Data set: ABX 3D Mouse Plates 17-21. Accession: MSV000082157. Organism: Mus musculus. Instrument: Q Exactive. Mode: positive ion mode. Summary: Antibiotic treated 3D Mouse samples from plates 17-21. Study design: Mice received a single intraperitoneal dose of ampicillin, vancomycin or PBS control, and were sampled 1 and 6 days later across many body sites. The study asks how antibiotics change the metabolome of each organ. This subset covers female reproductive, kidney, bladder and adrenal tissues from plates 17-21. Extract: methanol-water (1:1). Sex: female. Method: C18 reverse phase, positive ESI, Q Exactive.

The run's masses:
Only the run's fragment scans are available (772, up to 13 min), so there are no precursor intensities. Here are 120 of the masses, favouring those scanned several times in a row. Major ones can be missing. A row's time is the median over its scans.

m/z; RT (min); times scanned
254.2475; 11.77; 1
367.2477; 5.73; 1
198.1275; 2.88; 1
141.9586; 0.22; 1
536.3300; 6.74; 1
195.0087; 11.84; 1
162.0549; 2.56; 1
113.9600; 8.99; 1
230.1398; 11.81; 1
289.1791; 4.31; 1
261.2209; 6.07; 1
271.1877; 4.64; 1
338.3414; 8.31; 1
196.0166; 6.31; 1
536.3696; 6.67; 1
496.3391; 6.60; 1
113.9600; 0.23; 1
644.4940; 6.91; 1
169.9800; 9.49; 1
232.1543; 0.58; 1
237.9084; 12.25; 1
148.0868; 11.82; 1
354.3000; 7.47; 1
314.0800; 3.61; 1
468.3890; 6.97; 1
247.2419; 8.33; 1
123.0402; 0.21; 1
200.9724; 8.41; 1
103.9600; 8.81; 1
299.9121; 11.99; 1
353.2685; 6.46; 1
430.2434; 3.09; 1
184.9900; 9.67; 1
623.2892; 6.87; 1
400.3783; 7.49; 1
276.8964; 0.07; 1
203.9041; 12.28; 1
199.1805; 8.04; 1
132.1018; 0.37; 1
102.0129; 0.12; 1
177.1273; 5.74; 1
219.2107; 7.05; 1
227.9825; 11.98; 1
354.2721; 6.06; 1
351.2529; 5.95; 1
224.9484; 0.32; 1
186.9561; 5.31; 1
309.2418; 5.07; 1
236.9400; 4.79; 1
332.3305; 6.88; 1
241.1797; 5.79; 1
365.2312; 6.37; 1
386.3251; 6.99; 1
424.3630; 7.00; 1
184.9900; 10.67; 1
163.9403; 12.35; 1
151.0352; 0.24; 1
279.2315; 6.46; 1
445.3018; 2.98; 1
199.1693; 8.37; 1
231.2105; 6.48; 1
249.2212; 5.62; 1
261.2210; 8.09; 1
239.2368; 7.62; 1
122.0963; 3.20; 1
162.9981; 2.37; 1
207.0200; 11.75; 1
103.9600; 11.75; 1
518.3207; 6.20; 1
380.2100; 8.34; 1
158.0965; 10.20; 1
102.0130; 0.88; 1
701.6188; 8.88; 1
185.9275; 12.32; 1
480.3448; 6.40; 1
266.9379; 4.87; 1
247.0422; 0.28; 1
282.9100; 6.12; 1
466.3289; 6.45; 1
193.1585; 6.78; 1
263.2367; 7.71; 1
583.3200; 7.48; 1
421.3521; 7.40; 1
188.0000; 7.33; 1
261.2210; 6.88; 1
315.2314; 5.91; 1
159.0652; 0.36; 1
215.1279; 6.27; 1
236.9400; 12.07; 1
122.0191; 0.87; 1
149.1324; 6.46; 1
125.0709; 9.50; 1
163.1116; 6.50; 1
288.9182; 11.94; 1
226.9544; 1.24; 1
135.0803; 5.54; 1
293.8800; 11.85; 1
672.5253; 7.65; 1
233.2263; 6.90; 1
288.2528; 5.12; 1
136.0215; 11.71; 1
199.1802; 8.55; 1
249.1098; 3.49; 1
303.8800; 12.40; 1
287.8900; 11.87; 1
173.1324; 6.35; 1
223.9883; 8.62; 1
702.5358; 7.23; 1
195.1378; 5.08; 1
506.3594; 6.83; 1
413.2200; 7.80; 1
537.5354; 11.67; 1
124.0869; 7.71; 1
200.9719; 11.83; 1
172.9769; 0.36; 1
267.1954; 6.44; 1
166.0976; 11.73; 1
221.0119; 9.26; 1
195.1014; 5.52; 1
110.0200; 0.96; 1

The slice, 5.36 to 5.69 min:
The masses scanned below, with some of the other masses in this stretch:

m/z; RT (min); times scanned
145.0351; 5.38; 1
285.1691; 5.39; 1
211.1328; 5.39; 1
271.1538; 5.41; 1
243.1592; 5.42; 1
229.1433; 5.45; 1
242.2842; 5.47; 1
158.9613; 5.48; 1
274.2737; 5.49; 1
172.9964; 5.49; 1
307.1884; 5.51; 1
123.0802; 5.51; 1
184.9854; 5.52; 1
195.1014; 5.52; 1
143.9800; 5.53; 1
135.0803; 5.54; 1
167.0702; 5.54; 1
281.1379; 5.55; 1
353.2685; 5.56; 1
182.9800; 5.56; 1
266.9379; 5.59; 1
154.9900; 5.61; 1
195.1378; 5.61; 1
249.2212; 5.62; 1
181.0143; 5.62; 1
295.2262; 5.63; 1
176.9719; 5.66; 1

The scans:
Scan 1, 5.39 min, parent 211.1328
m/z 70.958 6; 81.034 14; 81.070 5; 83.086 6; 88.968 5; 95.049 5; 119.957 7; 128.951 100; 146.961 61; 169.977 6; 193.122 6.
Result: Likely formula C12H18O3 ([M+H]+, ion C12H19O3+). Much of the strong signal is not assigned to this ion.

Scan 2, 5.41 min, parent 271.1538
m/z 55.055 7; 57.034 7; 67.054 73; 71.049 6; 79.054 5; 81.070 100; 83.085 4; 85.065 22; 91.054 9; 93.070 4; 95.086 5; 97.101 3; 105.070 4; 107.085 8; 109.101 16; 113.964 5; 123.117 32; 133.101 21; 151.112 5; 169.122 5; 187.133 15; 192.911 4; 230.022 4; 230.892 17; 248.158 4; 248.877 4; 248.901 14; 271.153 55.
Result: Tentative composition C14H23O5+. Confidence 0.74.
Peak assignments: 271.153 = precursor; 187.133 = C10H19O3+ (C4H4O2 lost); 169.122 = C10H17O2+; 151.112 = C10H15O+; 133.101 = C10H13+; 123.117 = C9H15+; 109.101 = C8H13+; 107.085 = C8H11+; 95.086 = C7H11+; 91.054 = C7H7+; 85.065 = C5H9O+; 83.085 = C6H11+; 81.070 = C6H9+; 79.054 = C6H7+; 71.049 = C4H7O+; 67.054 = C5H7+; 57.034 = C3H5O+; 55.055 = C4H7+

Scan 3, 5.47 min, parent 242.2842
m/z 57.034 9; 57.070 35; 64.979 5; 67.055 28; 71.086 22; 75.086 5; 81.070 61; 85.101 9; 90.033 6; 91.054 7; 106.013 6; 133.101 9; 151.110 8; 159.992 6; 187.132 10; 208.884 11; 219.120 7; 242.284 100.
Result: Ion formula C16H36N+; adduct and structure open.

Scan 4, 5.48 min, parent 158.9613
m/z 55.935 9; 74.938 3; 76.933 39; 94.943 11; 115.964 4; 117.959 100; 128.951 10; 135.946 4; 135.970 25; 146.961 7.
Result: Reads as salt cluster ion. Confidence 0.80.

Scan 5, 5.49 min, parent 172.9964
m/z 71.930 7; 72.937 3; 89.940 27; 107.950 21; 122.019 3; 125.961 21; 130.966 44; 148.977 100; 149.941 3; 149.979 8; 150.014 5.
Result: Reads as inorganic or metal-containing ion. Confidence 0.80.

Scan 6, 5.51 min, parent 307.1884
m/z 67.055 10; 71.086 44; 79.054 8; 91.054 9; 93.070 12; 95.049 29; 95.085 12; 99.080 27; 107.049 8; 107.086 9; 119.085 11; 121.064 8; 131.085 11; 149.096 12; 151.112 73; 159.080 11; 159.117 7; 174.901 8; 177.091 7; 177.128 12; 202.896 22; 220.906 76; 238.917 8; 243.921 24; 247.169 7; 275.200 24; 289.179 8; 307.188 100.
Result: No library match. No confident formula. Neutral losses: H2O to 289.179. Small ions: 159.117 C12H15+, 151.112 C10H15O+, 149.096 C10H13O+, 131.085 C10H11+, 121.064 C8H9O+, 119.085 C9H11+, 107.086 C8H11+, 107.049 C7H7O+, 99.080 C6H11O+, 95.085 C7H11+, 95.049 C6H7O+, 93.070 C7H9+, 91.054 C7H7+, 79.054 C6H7+, 71.086 C5H11+, 67.055 C5H7+.

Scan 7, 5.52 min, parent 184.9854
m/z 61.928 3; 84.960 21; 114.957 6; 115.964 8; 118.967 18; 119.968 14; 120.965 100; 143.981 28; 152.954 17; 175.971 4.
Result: Reads as inorganic or metal-containing ion. Confidence 0.80.

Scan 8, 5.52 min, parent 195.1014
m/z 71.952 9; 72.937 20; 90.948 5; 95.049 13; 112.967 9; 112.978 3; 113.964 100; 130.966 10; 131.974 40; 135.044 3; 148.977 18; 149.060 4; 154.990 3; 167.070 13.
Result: Likely formula C11H14O3 ([M+H]+, ion C11H15O3+). Much of the strong signal is not assigned to this ion.

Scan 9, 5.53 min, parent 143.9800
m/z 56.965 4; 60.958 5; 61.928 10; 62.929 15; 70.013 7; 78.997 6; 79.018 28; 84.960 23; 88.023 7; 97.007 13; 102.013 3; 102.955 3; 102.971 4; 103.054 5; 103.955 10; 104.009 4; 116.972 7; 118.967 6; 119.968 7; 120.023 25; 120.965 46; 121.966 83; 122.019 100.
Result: Reads as inorganic or metal-containing ion. Confidence 0.80.

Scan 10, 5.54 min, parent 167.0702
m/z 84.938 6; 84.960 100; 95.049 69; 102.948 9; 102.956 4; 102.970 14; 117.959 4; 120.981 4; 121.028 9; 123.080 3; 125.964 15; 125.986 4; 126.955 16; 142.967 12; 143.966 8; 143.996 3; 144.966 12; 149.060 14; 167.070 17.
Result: Ion formula C9H11O3+; adduct and structure open. Possibly formed in the source. Much of the strong signal is not assigned to this ion.

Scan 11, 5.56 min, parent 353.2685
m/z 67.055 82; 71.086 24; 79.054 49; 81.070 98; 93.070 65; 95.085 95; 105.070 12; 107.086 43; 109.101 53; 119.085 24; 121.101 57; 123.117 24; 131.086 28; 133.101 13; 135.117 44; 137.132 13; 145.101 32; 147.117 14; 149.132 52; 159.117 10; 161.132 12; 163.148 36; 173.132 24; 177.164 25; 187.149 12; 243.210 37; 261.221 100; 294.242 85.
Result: Tentatively the lipid MG 18:3 (C21H36O4, [M+H]+). Confidence 0.57.
Peak assignments: 261.221 = C18H29O+ (C3H8O3 lost); 243.210 = C18H27+; 187.149 = C14H19+; 177.164 = C13H21+; 173.132 = C13H17+; 163.148 = C12H19+; 161.132 = C12H17+; 159.117 = C12H15+; 149.132 = C11H17+; 147.117 = C11H15+; 145.101 = C11H13+; 137.132 = C10H17+; 135.117 = C10H15+; 133.101 = C10H13+; 131.086 = C10H11+; 123.117 = C9H15+; 121.101 = C9H13+; 119.085 = C9H11+; 109.101 = C8H13+; 107.086 = C8H11+; 105.070 = C8H9+; 95.085 = C7H11+; 93.070 = C7H9+; 81.070 = C6H9+; 79.054 = C6H7+; 71.086 = C5H11+; 67.055 = C5H7+

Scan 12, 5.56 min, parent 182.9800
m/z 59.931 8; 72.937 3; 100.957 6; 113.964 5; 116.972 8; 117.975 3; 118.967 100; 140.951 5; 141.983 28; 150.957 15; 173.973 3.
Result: Reads as inorganic or metal-containing ion. Confidence 0.80.

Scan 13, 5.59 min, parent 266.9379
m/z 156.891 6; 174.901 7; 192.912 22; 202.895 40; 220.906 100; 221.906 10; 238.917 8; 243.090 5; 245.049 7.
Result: Reads as inorganic or metal-containing ion. Confidence 0.80.

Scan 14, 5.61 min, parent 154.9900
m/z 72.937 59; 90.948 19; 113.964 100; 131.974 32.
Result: Reads as inorganic or metal-containing ion. Confidence 0.80.

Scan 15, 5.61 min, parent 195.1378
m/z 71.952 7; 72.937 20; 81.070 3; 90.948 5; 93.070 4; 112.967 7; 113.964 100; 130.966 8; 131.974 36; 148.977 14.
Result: Likely formula C12H18O2 ([M+H]+, ion C12H19O2+). Much of the strong signal is not assigned to this ion.

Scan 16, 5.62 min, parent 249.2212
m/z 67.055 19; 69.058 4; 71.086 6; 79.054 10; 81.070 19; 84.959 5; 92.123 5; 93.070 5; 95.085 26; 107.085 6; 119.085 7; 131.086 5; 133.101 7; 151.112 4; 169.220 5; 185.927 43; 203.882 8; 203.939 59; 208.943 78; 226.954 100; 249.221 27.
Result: Ion formula C17H29O+; adduct and structure open. This scan alone may not settle the call. Much of the strong signal is not assigned to this ion.

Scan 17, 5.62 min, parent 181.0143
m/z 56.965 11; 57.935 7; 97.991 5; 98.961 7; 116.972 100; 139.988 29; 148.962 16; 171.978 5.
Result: Reads as inorganic or metal-containing ion. Confidence 0.80.

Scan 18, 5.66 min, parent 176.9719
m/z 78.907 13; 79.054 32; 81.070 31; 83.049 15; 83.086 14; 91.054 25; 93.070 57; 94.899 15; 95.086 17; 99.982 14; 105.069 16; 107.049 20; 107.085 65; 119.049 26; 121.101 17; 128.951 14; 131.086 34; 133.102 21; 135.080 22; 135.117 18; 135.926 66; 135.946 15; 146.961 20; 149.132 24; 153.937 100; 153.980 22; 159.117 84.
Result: Reads as inorganic or metal-containing ion. This scan alone may not settle the call. Confidence 0.78.

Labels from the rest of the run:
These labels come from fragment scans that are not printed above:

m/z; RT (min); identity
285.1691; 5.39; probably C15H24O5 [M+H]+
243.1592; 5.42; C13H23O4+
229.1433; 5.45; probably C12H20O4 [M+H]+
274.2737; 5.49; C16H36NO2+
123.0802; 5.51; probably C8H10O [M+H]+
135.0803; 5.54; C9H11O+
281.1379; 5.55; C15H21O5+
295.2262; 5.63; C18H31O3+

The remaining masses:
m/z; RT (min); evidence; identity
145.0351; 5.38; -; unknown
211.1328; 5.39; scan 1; probably C12H18O3 [M+H]+ (the spectrum may be mixed)
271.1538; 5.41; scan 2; tentatively C14H23O5+
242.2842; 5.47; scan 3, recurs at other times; probably C16H36N+ (perhaps background, or a peak's tail)
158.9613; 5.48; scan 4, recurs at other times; probably a salt cluster ion (perhaps background, or a peak's tail)
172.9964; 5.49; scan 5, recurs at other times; probably an inorganic or metal-containing ion (perhaps background, or a peak's tail)
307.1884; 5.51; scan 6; unknown
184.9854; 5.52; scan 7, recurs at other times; probably an inorganic or metal-containing ion (perhaps background, or a peak's tail)
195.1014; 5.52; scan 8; probably C11H14O3 [M+H]+ (the spectrum may be mixed)
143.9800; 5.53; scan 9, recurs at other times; probably an inorganic or metal-containing ion (perhaps background, or a peak's tail)
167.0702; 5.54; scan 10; probably C9H11O3+ (the spectrum may be mixed)
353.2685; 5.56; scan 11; tentatively MG 18:3, C21H36O4 [M+H]+
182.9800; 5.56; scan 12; probably an inorganic or metal-containing ion
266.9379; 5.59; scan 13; probably an inorganic or metal-containing ion
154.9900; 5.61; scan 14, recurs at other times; probably an inorganic or metal-containing ion (perhaps background, or a peak's tail)
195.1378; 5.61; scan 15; probably C12H18O2 [M+H]+ (the spectrum may be mixed)
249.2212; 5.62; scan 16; probably C17H29O+ (the spectrum may be mixed)
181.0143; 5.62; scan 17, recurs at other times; probably an inorganic or metal-containing ion (perhaps background, or a peak's tail)
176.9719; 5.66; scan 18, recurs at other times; probably an inorganic or metal-containing ion (perhaps background, or a peak's tail)